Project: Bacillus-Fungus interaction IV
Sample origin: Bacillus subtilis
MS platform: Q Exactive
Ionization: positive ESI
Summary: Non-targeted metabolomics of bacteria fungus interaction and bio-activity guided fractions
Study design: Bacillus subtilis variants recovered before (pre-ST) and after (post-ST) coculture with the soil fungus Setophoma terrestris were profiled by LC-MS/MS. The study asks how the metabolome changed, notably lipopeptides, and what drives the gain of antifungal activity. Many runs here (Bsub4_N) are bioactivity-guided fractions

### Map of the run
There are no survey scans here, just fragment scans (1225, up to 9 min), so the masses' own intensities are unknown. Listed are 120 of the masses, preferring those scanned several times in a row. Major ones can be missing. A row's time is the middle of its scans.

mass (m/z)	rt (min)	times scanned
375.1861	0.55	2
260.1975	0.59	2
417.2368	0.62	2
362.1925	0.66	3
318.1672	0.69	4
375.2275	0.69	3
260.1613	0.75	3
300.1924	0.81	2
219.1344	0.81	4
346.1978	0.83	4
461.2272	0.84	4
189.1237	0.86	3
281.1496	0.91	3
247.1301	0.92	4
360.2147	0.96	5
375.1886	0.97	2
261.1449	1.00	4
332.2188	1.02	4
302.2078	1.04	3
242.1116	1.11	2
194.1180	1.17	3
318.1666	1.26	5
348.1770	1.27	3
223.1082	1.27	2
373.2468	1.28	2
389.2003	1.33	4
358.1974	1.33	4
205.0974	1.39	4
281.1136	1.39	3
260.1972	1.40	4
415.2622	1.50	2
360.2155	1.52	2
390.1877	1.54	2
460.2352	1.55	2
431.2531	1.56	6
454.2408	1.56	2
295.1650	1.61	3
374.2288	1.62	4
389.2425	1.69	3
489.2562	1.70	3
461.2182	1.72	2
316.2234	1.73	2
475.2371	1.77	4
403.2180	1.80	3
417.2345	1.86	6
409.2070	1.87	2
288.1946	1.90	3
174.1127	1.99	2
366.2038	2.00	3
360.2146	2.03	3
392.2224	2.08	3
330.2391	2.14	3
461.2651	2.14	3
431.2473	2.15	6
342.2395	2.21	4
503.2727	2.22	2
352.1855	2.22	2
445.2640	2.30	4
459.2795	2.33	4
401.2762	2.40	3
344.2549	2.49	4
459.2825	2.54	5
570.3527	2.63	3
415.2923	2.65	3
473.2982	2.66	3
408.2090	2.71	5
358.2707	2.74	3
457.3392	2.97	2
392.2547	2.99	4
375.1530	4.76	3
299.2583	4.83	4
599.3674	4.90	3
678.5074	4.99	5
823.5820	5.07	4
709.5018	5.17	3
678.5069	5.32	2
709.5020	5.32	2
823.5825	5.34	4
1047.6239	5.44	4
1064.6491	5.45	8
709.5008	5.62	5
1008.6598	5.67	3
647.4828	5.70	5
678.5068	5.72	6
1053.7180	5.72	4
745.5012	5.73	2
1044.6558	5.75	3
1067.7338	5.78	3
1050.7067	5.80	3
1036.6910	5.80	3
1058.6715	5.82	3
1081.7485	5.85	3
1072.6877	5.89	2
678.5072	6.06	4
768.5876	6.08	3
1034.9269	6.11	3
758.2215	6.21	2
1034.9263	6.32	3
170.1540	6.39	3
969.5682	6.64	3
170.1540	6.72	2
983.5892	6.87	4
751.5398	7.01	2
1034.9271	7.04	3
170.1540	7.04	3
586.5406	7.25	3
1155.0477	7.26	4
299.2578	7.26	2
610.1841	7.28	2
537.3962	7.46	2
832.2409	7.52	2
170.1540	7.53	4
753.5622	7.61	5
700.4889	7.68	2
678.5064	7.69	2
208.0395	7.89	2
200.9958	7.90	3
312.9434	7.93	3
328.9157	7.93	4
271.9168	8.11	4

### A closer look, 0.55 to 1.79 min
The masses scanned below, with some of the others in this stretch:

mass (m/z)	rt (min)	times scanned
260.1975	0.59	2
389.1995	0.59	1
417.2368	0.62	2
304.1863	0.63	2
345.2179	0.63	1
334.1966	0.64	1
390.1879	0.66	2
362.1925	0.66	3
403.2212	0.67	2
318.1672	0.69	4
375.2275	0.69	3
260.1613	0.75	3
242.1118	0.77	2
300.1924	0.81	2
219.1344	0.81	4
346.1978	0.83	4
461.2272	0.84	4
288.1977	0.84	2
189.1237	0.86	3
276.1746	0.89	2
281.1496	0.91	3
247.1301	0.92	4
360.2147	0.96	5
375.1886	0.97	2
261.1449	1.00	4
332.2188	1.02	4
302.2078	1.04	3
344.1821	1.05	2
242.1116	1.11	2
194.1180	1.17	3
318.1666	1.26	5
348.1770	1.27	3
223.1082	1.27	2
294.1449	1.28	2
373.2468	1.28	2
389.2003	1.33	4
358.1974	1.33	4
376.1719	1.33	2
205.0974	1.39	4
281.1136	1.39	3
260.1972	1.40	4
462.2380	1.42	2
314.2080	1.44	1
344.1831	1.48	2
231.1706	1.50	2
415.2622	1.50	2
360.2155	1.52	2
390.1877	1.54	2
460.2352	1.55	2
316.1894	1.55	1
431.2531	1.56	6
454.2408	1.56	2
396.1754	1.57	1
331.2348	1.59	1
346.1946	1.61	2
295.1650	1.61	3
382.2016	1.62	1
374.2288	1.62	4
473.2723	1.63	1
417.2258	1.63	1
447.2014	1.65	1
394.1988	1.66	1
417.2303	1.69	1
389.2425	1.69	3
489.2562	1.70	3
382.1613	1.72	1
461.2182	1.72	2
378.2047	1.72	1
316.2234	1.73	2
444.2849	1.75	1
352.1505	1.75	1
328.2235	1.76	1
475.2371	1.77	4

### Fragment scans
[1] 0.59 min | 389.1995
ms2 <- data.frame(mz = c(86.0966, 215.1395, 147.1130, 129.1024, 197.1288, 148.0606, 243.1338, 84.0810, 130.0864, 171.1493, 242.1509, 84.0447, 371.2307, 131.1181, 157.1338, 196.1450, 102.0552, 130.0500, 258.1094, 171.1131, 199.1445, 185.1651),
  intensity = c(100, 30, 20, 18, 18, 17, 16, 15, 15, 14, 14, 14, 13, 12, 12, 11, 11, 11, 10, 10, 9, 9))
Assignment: Low-mass fragments fit 171.1493 C9H19N2O+, 171.1131 C8H15N2O2+, 157.1338 C8H17N2O+, 148.0606 C5H10NO4+, 147.1130 C6H15N2O2+, 131.1181 C6H15N2O+, 130.0864 C6H12NO2+, 130.0500 C5H8NO3+, 129.1024 C6H13N2O+, 102.0552 C4H8NO2+, 86.0966 C5H12N+, 84.0810 C5H10N+, 84.0447 C4H6NO+. Commonly read as 86.0966 (leucine or isoleucine immonium), 84.0810 (lysine or pipecolate immonium), though other structures fit.

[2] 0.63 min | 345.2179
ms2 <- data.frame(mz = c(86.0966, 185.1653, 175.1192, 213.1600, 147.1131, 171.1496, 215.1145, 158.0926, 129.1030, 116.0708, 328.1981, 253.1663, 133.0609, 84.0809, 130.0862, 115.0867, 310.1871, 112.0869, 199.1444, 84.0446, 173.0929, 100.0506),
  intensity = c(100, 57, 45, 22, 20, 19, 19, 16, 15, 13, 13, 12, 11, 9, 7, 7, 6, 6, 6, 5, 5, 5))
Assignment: Low-mass fragments fit 171.1496 C9H19N2O+, 147.1131 C6H15N2O2+, 130.0862 C6H12NO2+, 129.1030 C6H13N2O+, 116.0708 C5H10NO2+, 115.0867 C5H11N2O+, 112.0869 C5H10N3+, 86.0966 C5H12N+, 84.0809 C5H10N+, 84.0446 C4H6NO+. Commonly read as 86.0966 (leucine or isoleucine immonium), though other structures fit.

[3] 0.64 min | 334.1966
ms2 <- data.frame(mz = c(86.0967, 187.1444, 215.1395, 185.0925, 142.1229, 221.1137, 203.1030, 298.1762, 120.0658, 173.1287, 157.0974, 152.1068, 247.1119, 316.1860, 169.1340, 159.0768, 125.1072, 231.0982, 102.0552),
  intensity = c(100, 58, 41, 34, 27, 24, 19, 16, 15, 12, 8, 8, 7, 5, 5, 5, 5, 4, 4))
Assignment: [M+H]+ of C14H27N3O6; a weak lead is Thr-Thr-Ile, CCC(C)C(NC(=O)C(NC(=O)C(N)C(C)O)C(C)O)C(=O)O or something close to it. Estimated probability 0.50. Class: Polypeptides.
Annotated peaks:
- m/z 86.0967 C5H12N+
- m/z 102.0552 C4H8NO2+
- m/z 120.0658 C4H10NO3+
- m/z 125.1072 C7H13N2+
- m/z 142.1229 C8H16NO+
- m/z 152.1068 C9H14NO+
- m/z 157.0974 C7H13N2O2+
- m/z 159.0768 C6H11N2O3+
- m/z 169.1340 C9H17N2O+
- m/z 173.1287 C8H17N2O2+
- m/z 185.0925 C8H13N2O3+
- m/z 187.1444 C9H19N2O2+
- m/z 203.1030 C8H15N2O4+
- m/z 215.1395 C10H19N2O3+
- m/z 221.1137 C8H17N2O5+
- m/z 231.0982 C9H15N2O5+
- m/z 298.1762 C14H24N3O4+
- m/z 316.1860 C14H26N3O5+

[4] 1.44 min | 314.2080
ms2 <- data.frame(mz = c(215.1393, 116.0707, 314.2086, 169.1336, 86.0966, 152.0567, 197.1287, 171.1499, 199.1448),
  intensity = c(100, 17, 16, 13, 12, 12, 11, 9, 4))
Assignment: [M+H]+ of C15H27N3O4; a weak lead is Val-Pro-Val, CC(C)C(N)C(=O)N1CCCC1C(=O)NC(C(=O)O)C(C)C or something close to it. Estimated probability 0.70.
Annotated peaks:
- m/z 86.0966 C5H12N+
- m/z 116.0707 C5H10NO2+
- m/z 169.1336 C9H17N2O+
- m/z 171.1499 C9H19N2O+
- m/z 197.1287 C10H17N2O2+
- m/z 199.1448 C10H19N2O2+
- m/z 215.1393 C10H19N2O3+
- m/z 314.2086 C15H28N3O4+ precursor

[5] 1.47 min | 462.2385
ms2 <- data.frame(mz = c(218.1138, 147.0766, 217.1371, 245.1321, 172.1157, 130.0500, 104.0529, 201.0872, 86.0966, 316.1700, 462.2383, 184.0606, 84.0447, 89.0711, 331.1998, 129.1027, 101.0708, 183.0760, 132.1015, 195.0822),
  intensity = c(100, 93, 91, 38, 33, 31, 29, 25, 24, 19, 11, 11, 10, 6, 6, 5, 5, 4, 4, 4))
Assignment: Ion C19H36N5O6S+, likely [M+H]+ of C19H35N5O6S; structure open. Estimated probability 0.72.
Annotated peaks:
- m/z 84.0447 C4H6NO+
- m/z 86.0966 C5H12N+
- m/z 89.0711 C3H9N2O+
- m/z 101.0708 C4H9N2O+
- m/z 104.0529 C4H10NS+
- m/z 129.1027 C6H13N2O+
- m/z 130.0500 C5H8NO3+
- m/z 132.1015 C6H14NO2+
- m/z 147.0766 C5H11N2O3+
- m/z 172.1157 C9H18NS+
- m/z 183.0760 C8H11N2O3+
- m/z 184.0606 C8H10NO4+
- m/z 201.0872 C8H13N2O4+
- m/z 217.1371 C10H21N2OS+
- m/z 218.1138 C8H16N3O4+
- m/z 316.1700 C14H26N3O3S+
- m/z 462.2383 C19H36N5O6S+ precursor

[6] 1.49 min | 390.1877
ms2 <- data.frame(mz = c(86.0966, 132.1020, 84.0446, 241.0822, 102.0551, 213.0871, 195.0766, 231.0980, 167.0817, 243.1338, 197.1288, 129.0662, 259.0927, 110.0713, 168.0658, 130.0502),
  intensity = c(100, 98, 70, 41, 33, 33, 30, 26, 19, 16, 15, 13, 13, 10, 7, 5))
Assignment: [M+H]+ of C16H27N3O8; a weak lead is Glu-Glu-Leu, CC(C)CC(NC(=O)C(CCC(=O)O)NC(=O)C(N)CCC(=O)O)C(=O)O or something close to it. Estimated probability 0.52.
Candidates for C16H27N3O8 [M+H]+, with the chance of each:
- Glu-Glu-Leu, CC(C)CC(NC(=O)C(CCC(=O)O)NC(=O)C(N)CCC(=O)O)C(=O)O 34%
- Glu-Glu-Ile, CCC(C)C(NC(=O)C(CCC(=O)O)NC(=O)C(N)CCC(=O)O)C(=O)O 10%
- something else 56%
Annotated peaks:
- m/z 84.0446 C4H6NO+
- m/z 86.0966 C5H12N+
- m/z 102.0551 C4H8NO2+
- m/z 110.0713 C5H8N3+
- m/z 129.0662 C5H9N2O2+
- m/z 130.0502 C5H8NO3+
- m/z 132.1020 C6H14NO2+
- m/z 167.0817 C8H11N2O2+
- m/z 168.0658 C8H10NO3+
- m/z 195.0766 C9H11N2O3+
- m/z 197.1288 C10H17N2O2+
- m/z 213.0871 C9H13N2O4+
- m/z 231.0980 C9H15N2O5+
- m/z 241.0822 C10H13N2O5+
- m/z 243.1338 C11H19N2O4+
- m/z 259.0927 C10H15N2O6+

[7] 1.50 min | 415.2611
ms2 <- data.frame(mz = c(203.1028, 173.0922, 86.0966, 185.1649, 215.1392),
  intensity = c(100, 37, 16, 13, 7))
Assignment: Low-mass fragments fit 173.0922 C7H13N2O3+, 86.0966 C5H12N+. Commonly read as 86.0966 (leucine or isoleucine immonium), though other structures fit. Candidate ion formulas, none certain: C24H35N2O4+, score 0.15.

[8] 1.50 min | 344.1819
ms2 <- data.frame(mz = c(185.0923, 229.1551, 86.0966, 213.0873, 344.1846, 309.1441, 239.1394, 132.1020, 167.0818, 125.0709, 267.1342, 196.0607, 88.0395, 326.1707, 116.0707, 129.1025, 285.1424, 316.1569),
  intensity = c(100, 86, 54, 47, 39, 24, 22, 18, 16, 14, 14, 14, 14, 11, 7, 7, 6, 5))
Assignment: [M+H]+ of C15H25N3O6; a weak lead is Asp-Pro-Ile, CCC(C)C(NC(=O)C1CCCN1C(=O)C(N)CC(=O)O)C(=O)O or something close to it. Estimated probability 0.52.
Candidates for C15H25N3O6 [M+H]+, with the chance of each:
- Asp-Pro-Ile, CCC(C)C(NC(=O)C1CCCN1C(=O)C(N)CC(=O)O)C(=O)O 34%
- Asp-Pro-Leu, CC(C)CC(NC(=O)C1CCCN1C(=O)C(N)CC(=O)O)C(=O)O 16%
- something else 50%
Annotated peaks:
- m/z 86.0966 C5H12N+
- m/z 88.0395 C3H6NO2+
- m/z 116.0707 C5H10NO2+
- m/z 125.0709 C6H9N2O+
- m/z 129.1025 C6H13N2O+
- m/z 132.1020 C6H14NO2+
- m/z 167.0818 C8H11N2O2+
- m/z 185.0923 C8H13N2O3+
- m/z 196.0607 C9H10NO4+
- m/z 213.0873 C9H13N2O4+
- m/z 229.1551 C11H21N2O3+
- m/z 239.1394 C12H19N2O3+
- m/z 267.1342 C13H19N2O4+
- m/z 309.1441 C15H21N2O5+
- m/z 326.1707 C15H24N3O5+
- m/z 344.1846 C15H26N3O6+ precursor

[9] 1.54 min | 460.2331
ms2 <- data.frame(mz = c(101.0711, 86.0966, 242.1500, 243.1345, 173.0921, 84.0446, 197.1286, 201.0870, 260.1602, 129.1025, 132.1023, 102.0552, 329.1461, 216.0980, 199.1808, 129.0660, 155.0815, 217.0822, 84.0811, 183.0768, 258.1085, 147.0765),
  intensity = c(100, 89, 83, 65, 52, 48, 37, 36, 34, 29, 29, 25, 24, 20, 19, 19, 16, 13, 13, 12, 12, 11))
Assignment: Low-mass fragments fit 173.0921 C7H13N2O3+, 155.0815 C7H11N2O2+, 147.0765 C5H11N2O3+, 132.1023 C6H14NO2+, 129.1025 C6H13N2O+, 129.0660 C5H9N2O2+, 102.0552 C4H8NO2+, 101.0711 C4H9N2O+, 86.0966 C5H12N+, 84.0811 C5H10N+, 84.0446 C4H6NO+. Commonly read as 86.0966 (leucine or isoleucine immonium), 84.0446 (glutamate or glutamine fragment), though other structures fit.

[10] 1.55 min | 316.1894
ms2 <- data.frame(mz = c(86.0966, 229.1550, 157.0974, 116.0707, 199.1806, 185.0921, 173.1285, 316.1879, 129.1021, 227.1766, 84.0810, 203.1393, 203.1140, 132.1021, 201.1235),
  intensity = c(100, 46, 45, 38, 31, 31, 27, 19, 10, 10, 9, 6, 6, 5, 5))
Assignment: Ion C14H26N3O5+, likely [M+H]+ of C14H25N3O5; structure open. Estimated probability 0.74.
Candidates for C14H25N3O5 [M+H]+, with the chance of each:
- Ile-Ser-Pro, CCC(C)C(N)C(=O)NC(CO)C(=O)N1CCCC1C(=O)O 5%
- Ser-Leu-Pro, CC(C)CC(NC(=O)C(N)CO)C(=O)N1CCCC1C(=O)O 4%
- Ser-Ile-Pro, CCC(C)C(NC(=O)C(N)CO)C(=O)N1CCCC1C(=O)O 3%
- Leu-Ser-Pro, CC(C)CC(N)C(=O)NC(CO)C(=O)N1CCCC1C(=O)O 3%
- something else 85%
Annotated peaks:
- m/z 84.0810 C5H10N+
- m/z 86.0966 C5H12N+
- m/z 116.0707 C5H10NO2+
- m/z 129.1021 C6H13N2O+
- m/z 132.1021 C6H14NO2+
- m/z 157.0974 C7H13N2O2+
- m/z 173.1285 C8H17N2O2+
- m/z 185.0921 C8H13N2O3+
- m/z 199.1806 C11H23N2O+
- m/z 201.1235 C9H17N2O3+
- m/z 203.1393 C9H19N2O3+
- m/z 227.1766 C12H23N2O2+
- m/z 229.1550 C11H21N2O3+
- m/z 316.1879 C14H26N3O5+ precursor

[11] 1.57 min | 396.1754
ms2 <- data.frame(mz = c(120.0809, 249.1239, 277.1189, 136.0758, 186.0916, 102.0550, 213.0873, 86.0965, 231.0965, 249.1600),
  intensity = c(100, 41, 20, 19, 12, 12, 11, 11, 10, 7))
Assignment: [M+H]+ of C18H25N3O7; a weak lead is Phe-Glu-Thr, CC(O)C(NC(=O)C(CCC(=O)O)NC(=O)C(N)Cc1ccccc1)C(=O)O or something close to it. Estimated probability 0.52.
Candidates for C18H25N3O7 [M+H]+, with the chance of each:
- Phe-Glu-Thr, CC(O)C(NC(=O)C(CCC(=O)O)NC(=O)C(N)Cc1ccccc1)C(=O)O 40%
- Glu-Phe-Thr, CC(O)C(NC(=O)C(Cc1ccccc1)NC(=O)C(N)CCC(=O)O)C(=O)O 20%
- something else 40%
Annotated peaks:
- m/z 86.0965 C5H12N+
- m/z 102.0550 C4H8NO2+
- m/z 120.0809 C8H10N+
- m/z 136.0758 C8H10NO+
- m/z 186.0916 C12H12NO+
- m/z 213.0873 C9H13N2O4+
- m/z 249.1239 C13H17N2O3+
- m/z 249.1600 C14H21N2O2+
- m/z 277.1189 C14H17N2O4+

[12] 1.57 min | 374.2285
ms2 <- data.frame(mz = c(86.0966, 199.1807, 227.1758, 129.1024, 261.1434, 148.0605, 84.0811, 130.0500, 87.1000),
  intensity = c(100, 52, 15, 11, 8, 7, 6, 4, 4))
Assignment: [M+H]+ of C17H31N3O6; a weak lead is Ile-Ile-Glu, CCC(C)C(N)C(=O)NC(C(=O)NC(CCC(=O)O)C(=O)O)C(C)CC or something close to it. Estimated probability 0.51.
Candidates for C17H31N3O6 [M+H]+, with the chance of each:
- Ile-Ile-Glu, CCC(C)C(N)C(=O)NC(C(=O)NC(CCC(=O)O)C(=O)O)C(C)CC 16%
- Leu-Leu-Glu, CC(C)CC(N)C(=O)NC(CC(C)C)C(=O)NC(CCC(=O)O)C(=O)O 10%
- Ile-Leu-Glu, CCC(C)C(N)C(=O)NC(CC(C)C)C(=O)NC(CCC(=O)O)C(=O)O 7%
- Leu-Ile-Glu, CCC(C)C(NC(=O)C(N)CC(C)C)C(=O)NC(CCC(=O)O)C(=O)O 5%
- something else 62%
Annotated peaks:
- m/z 84.0811 C5H10N+
- m/z 86.0966 C5H12N+
- m/z 129.1024 C6H13N2O+
- m/z 130.0500 C5H8NO3+
- m/z 148.0605 C5H10NO4+
- m/z 199.1807 C11H23N2O+
- m/z 227.1758 C12H23N2O2+

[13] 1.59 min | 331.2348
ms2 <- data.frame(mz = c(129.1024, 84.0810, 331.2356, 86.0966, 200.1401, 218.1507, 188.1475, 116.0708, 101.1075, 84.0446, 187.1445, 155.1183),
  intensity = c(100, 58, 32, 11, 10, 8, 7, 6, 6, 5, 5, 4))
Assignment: Ion C15H31N4O4+, likely [M+H]+ of C15H30N4O4; structure open. Estimated probability 0.95.
Candidates for C15H30N4O4 [M+H]+, with the chance of each:
- Ile-Lys-Ala, CCC(C)C(N)C(=O)NC(CCCCN)C(=O)NC(C)C(=O)O 10%
- Leu-Lys-Ala, CC(C)CC(N)C(=O)NC(CCCCN)C(=O)NC(C)C(=O)O 3%
- something else 87%
Annotated peaks:
- m/z 84.0446 C4H6NO+
- m/z 84.0810 C5H10N+
- m/z 86.0966 C5H12N+
- m/z 101.1075 C5H13N2+
- m/z 116.0708 C5H10NO2+
- m/z 129.1024 C6H13N2O+
- m/z 155.1183 C8H15N2O+
- m/z 187.1445 C9H19N2O2+
- m/z 200.1401 C9H18N3O2+
- m/z 218.1507 C9H20N3O3+
- m/z 331.2356 C15H31N4O4+ precursor

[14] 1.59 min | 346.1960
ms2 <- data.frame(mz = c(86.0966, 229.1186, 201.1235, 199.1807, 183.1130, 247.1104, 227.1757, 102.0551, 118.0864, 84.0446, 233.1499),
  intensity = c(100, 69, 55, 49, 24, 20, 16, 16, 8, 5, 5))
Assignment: Low-mass fragments fit 118.0864 C5H12NO2+, 102.0551 C4H8NO2+, 86.0966 C5H12N+, 84.0446 C4H6NO+. Commonly read as 86.0966 (leucine or isoleucine immonium), though other structures fit.

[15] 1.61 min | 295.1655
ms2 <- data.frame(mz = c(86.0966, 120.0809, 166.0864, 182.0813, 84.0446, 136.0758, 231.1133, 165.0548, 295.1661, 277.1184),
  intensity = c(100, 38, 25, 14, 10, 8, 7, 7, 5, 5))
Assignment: [M+H]+ of C15H22N2O4; a weak lead is H-Leu-Tyr-OH, CC(C)CC(N)C(=O)NC(Cc1ccc(O)cc1)C(=O)O or something close to it. Estimated probability 0.56. Class: Carboxylic acids and derivatives.
Annotated peaks:
- m/z 84.0446 C4H6NO+
- m/z 86.0966 C5H12N+
- m/z 120.0809 C8H10N+
- m/z 136.0758 C8H10NO+
- m/z 165.0548 C9H9O3+
- m/z 166.0864 C9H12NO2+
- m/z 182.0813 C9H12NO3+
- m/z 231.1133 C13H15N2O2+
- m/z 295.1661 C15H23N2O4+ precursor

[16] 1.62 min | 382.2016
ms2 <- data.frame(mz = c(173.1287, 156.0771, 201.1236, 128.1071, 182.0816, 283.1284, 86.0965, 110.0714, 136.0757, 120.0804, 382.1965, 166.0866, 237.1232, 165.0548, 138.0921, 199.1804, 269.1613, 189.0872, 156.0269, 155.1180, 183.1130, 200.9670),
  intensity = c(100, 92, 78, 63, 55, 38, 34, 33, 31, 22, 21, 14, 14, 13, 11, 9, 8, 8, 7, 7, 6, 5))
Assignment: Low-mass fragments fit 173.1287 C8H17N2O2+, 156.0771 C6H10N3O2+, 155.1180 C8H15N2O+, 138.0921 C8H12NO+, 136.0757 C8H10NO+, 128.1071 C7H14NO+, 120.0804 C8H10N+, 110.0714 C5H8N3+, 86.0965 C5H12N+. Commonly read as 136.0757 (tyrosine immonium), 120.0804 (phenylalanine immonium), 110.0714 (histidine immonium), though other structures fit.

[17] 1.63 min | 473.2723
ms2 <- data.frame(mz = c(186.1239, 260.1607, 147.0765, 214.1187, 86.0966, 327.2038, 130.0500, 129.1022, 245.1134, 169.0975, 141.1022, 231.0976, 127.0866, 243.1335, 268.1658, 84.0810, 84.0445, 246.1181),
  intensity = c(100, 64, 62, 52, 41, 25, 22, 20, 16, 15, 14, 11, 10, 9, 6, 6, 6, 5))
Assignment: Ion C20H37N6O7+, likely [M+H]+ of C20H36N6O7; structure open. Another ion of the same compound would help confirm this. Estimated probability 0.83.
Annotated peaks:
- m/z 84.0445 C4H6NO+
- m/z 84.0810 C5H10N+
- m/z 86.0966 C5H12N+
- m/z 127.0866 C6H11N2O+
- m/z 129.1022 C6H13N2O+
- m/z 130.0500 C5H8NO3+
- m/z 141.1022 C7H13N2O+
- m/z 147.0765 C5H11N2O3+
- m/z 169.0975 C8H13N2O2+
- m/z 186.1239 C8H16N3O2+
- m/z 214.1187 C9H16N3O3+
- m/z 231.0976 C9H15N2O5+
- m/z 243.1335 C11H19N2O4+
- m/z 245.1134 C10H17N2O5+
- m/z 260.1607 C11H22N3O4+
- m/z 268.1658 C13H22N3O3+
- m/z 327.2038 C15H27N4O4+

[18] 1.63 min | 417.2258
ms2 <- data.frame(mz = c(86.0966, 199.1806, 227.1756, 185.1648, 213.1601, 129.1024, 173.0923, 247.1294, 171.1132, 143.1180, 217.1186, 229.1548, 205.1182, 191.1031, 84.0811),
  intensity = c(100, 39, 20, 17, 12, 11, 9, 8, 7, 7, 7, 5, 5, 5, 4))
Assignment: Low-mass fragments fit 173.0923 C7H13N2O3+, 171.1132 C8H15N2O2+, 143.1180 C7H15N2O+, 129.1024 C6H13N2O+, 86.0966 C5H12N+. Commonly read as 86.0966 (leucine or isoleucine immonium), though other structures fit.

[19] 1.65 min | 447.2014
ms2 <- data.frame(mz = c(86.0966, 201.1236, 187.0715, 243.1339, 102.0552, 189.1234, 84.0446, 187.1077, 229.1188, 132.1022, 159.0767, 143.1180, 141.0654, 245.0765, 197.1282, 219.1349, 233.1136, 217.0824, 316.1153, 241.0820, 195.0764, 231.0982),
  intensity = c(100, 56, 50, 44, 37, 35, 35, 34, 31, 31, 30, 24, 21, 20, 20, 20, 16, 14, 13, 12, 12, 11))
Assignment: Low-mass fragments fit 159.0767 C6H11N2O3+, 143.1180 C7H15N2O+, 141.0654 C6H9N2O2+, 132.1022 C6H14NO2+, 102.0552 C4H8NO2+, 86.0966 C5H12N+, 84.0446 C4H6NO+. Commonly read as 86.0966 (leucine or isoleucine immonium), 84.0446 (glutamate or glutamine fragment), though other structures fit.

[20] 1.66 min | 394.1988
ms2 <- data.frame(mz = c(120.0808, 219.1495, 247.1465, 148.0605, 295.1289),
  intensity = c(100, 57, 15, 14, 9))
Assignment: [M+H]+ of C19H27N3O6; probably Val-Phe-Glu, CC(C)C(N)C(=O)NC(Cc1ccccc1)C(=O)NC(CCC(=O)O)C(=O)O or a near isomer. Estimated probability 0.70. Class: Polypeptides.
Annotated peaks:
- m/z 120.0808 C8H10N+
- m/z 148.0605 C5H10NO4+
- m/z 219.1495 C13H19N2O+
- m/z 295.1289 C14H19N2O5+

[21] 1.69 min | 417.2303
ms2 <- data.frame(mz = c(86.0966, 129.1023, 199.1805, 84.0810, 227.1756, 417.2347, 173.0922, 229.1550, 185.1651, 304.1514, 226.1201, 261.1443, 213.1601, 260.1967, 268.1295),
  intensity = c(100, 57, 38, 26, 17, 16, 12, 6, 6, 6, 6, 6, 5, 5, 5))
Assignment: Low-mass fragments fit 173.0922 C7H13N2O3+, 129.1023 C6H13N2O+, 86.0966 C5H12N+, 84.0810 C5H10N+. Commonly read as 86.0966 (leucine or isoleucine immonium), 84.0810 (lysine or pipecolate immonium), though other structures fit.

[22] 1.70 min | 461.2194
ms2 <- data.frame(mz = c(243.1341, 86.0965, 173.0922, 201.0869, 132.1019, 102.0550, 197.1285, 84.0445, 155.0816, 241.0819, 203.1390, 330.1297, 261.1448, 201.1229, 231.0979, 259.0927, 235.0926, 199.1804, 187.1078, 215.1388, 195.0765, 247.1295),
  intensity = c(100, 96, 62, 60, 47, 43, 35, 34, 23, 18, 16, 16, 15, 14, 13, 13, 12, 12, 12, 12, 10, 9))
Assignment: Low-mass fragments fit 173.0922 C7H13N2O3+, 155.0816 C7H11N2O2+, 132.1019 C6H14NO2+, 102.0550 C4H8NO2+, 86.0965 C5H12N+, 84.0445 C4H6NO+. Commonly read as 86.0965 (leucine or isoleucine immonium), 84.0445 (glutamate or glutamine fragment), though other structures fit.

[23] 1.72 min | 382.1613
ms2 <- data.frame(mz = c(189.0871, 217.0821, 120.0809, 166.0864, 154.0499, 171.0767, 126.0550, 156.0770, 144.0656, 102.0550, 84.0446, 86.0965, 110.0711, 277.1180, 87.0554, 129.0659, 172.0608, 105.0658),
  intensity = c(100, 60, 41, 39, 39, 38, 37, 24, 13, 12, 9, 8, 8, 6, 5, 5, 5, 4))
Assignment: [M+H]+ of C17H23N3O7; probably Ser-Glu-Phe, NC(CO)C(=O)NC(CCC(=O)O)C(=O)NC(Cc1ccccc1)C(=O)O or a near isomer. Estimated probability 0.75.
Annotated peaks:
- m/z 84.0446 C4H6NO+
- m/z 86.0965 C5H12N+
- m/z 87.0554 C3H7N2O+
- m/z 102.0550 C4H8NO2+
- m/z 105.0658 C3H9N2O2+
- m/z 110.0711 C5H8N3+
- m/z 120.0809 C8H10N+
- m/z 126.0550 C6H8NO2+
- m/z 129.0659 C5H9N2O2+
- m/z 144.0656 C6H10NO3+
- m/z 154.0499 C7H8NO3+
- m/z 156.0770 C6H10N3O2+
- m/z 166.0864 C9H12NO2+
- m/z 171.0767 C7H11N2O3+
- m/z 172.0608 C7H10NO4+
- m/z 189.0871 C7H13N2O4+
- m/z 217.0821 C8H13N2O5+
- m/z 277.1180 C14H17N2O4+

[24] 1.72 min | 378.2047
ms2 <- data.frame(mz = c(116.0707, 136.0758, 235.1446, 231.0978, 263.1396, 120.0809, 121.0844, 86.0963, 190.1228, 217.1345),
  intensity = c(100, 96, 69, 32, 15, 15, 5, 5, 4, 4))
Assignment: Ion C19H28N3O5+, likely [M+H]+ of C19H27N3O5; structure open. Estimated probability 0.96. Class: Carboxylic acids and derivatives.
Candidates for C19H27N3O5 [M+H]+, with the chance of each:
- Val-Tyr-Pro, CC(C)C(N)C(=O)NC(Cc1ccc(O)cc1)C(=O)N1CCCC1C(=O)O 27%
- Tyr-Val-Pro, CC(C)C(NC(=O)C(N)Cc1ccc(O)cc1)C(=O)N1CCCC1C(=O)O 20%
- something else 53%
Annotated peaks:
- m/z 86.0963 C5H12N+
- m/z 116.0707 C5H10NO2+
- m/z 120.0809 C8H10N+
- m/z 136.0758 C8H10NO+
- m/z 190.1228 C12H16NO+
- m/z 217.1345 C13H17N2O+
- m/z 231.0978 C9H15N2O5+
- m/z 235.1446 C13H19N2O2+
- m/z 263.1396 C14H19N2O3+

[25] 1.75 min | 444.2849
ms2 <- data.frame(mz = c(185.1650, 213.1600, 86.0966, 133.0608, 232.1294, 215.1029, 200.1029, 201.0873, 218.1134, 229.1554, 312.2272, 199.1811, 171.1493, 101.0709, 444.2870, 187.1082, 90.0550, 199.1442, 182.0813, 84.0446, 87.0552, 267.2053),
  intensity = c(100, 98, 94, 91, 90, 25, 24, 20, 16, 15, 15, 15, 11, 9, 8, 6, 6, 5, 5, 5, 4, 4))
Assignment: Low-mass fragments fit 171.1493 C9H19N2O+, 101.0709 C4H9N2O+, 90.0550 C3H8NO2+, 86.0966 C5H12N+. Commonly read as 86.0966 (leucine or isoleucine immonium), though other structures fit.

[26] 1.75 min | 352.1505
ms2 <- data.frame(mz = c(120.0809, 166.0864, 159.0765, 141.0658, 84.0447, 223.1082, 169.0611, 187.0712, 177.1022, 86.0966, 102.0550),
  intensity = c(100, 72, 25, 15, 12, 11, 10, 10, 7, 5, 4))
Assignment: [M+H]+ of C16H21N3O6; probably Glu-Gly-Phe, NC(CCC(=O)O)C(=O)NCC(=O)NC(Cc1ccccc1)C(=O)O or a near isomer. Estimated probability 0.74.
Annotated peaks:
- m/z 84.0447 C4H6NO+
- m/z 86.0966 C5H12N+
- m/z 102.0550 C4H8NO2+
- m/z 120.0809 C8H10N+
- m/z 141.0658 C6H9N2O2+
- m/z 159.0765 C6H11N2O3+
- m/z 166.0864 C9H12NO2+
- m/z 169.0611 C7H9N2O3+
- m/z 177.1022 C10H13N2O+
- m/z 187.0712 C7H11N2O4+
- m/z 223.1082 C11H15N2O3+

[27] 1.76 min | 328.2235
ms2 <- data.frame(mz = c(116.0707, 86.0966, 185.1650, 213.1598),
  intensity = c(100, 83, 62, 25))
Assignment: Ion C16H30N3O4+, likely [M+H]+ of C16H29N3O4; structure open. Estimated probability 0.98. Class: Carboxylic acids and derivatives.
Candidates for C16H29N3O4 [M+H]+, with the chance of each:
- Ile-Val-Pro, CCC(C)C(N)C(=O)NC(C(=O)N1CCCC1C(=O)O)C(C)C 10%
- Val-Ile-Pro, CCC(C)C(NC(=O)C(N)C(C)C)C(=O)N1CCCC1C(=O)O 8%
- Leu-Val-Pro, CC(C)CC(N)C(=O)NC(C(=O)N1CCCC1C(=O)O)C(C)C 6%
- Val-Leu-Pro, CC(C)CC(NC(=O)C(N)C(C)C)C(=O)N1CCCC1C(=O)O 4%
- something else 72%
Annotated peaks:
- m/z 86.0966 C5H12N+
- m/z 116.0707 C5H10NO2+
- m/z 185.1650 C10H21N2O+
- m/z 213.1598 C11H21N2O2+

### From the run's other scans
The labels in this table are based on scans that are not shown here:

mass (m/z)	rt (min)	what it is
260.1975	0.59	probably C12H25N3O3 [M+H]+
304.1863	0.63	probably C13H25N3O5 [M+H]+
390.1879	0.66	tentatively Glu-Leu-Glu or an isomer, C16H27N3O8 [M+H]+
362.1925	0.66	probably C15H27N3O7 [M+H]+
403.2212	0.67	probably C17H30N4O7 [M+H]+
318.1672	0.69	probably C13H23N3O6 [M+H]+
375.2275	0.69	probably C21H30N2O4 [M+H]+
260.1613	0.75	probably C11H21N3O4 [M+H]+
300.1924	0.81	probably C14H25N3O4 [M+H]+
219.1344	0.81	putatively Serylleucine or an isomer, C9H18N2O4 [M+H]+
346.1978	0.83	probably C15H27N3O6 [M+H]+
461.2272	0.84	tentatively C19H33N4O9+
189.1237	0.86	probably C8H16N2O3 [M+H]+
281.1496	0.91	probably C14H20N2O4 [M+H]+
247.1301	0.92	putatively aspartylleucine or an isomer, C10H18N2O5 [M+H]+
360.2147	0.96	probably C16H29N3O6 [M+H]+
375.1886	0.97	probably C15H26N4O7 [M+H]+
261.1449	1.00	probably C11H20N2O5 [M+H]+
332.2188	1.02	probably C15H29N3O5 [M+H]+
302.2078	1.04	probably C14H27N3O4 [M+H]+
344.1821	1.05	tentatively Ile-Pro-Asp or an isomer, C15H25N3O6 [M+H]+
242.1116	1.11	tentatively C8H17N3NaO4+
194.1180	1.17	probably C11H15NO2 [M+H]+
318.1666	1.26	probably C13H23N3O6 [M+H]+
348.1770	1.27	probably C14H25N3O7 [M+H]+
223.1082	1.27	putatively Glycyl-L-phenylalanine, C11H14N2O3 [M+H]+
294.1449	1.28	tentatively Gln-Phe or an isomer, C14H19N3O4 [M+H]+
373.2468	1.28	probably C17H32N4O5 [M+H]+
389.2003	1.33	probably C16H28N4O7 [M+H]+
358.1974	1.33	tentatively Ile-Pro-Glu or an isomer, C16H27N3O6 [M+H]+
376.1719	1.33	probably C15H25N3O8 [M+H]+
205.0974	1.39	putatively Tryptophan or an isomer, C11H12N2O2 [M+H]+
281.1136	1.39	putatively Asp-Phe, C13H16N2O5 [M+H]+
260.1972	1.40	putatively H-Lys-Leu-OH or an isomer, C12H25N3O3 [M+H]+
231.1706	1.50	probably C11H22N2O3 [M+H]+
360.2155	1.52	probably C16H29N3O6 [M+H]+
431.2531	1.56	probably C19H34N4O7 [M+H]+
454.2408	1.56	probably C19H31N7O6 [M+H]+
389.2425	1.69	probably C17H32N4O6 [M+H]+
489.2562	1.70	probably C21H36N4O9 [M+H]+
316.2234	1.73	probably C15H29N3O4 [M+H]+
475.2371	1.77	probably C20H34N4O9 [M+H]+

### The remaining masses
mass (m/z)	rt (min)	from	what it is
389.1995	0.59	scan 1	unknown
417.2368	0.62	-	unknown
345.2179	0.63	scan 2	unknown
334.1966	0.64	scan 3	tentatively Thr-Thr-Ile or an isomer, C14H27N3O6 [M+H]+
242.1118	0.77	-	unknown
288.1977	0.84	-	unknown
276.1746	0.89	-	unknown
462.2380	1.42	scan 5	probably C19H35N5O6S [M+H]+
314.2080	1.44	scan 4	tentatively Val-Pro-Val or an isomer, C15H27N3O4 [M+H]+
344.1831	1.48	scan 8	tentatively Asp-Pro-Ile or an isomer, C15H25N3O6 [M+H]+
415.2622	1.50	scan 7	unknown
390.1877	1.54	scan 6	tentatively Glu-Glu-Leu or an isomer, C16H27N3O8 [M+H]+
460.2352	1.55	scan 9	unknown
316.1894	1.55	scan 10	probably C14H25N3O5 [M+H]+
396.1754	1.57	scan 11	tentatively Phe-Glu-Thr or an isomer, C18H25N3O7 [M+H]+
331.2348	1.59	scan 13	probably C15H30N4O4 [M+H]+
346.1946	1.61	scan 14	unknown
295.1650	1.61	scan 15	tentatively H-Leu-Tyr-OH or an isomer, C15H22N2O4 [M+H]+
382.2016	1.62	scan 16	unknown
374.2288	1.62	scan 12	tentatively Ile-Ile-Glu or an isomer, C17H31N3O6 [M+H]+
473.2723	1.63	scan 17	probably C20H36N6O7 [M+H]+
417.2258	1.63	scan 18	unknown
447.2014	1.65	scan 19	unknown
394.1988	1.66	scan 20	likely Val-Phe-Glu or an isomer, C19H27N3O6 [M+H]+
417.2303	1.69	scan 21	unknown
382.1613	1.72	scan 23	likely Ser-Glu-Phe or an isomer, C17H23N3O7 [M+H]+
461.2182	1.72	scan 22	unknown
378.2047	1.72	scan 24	probably C19H27N3O5 [M+H]+
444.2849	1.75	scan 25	unknown
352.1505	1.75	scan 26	likely Glu-Gly-Phe or an isomer, C16H21N3O6 [M+H]+
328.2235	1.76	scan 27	probably C16H29N3O4 [M+H]+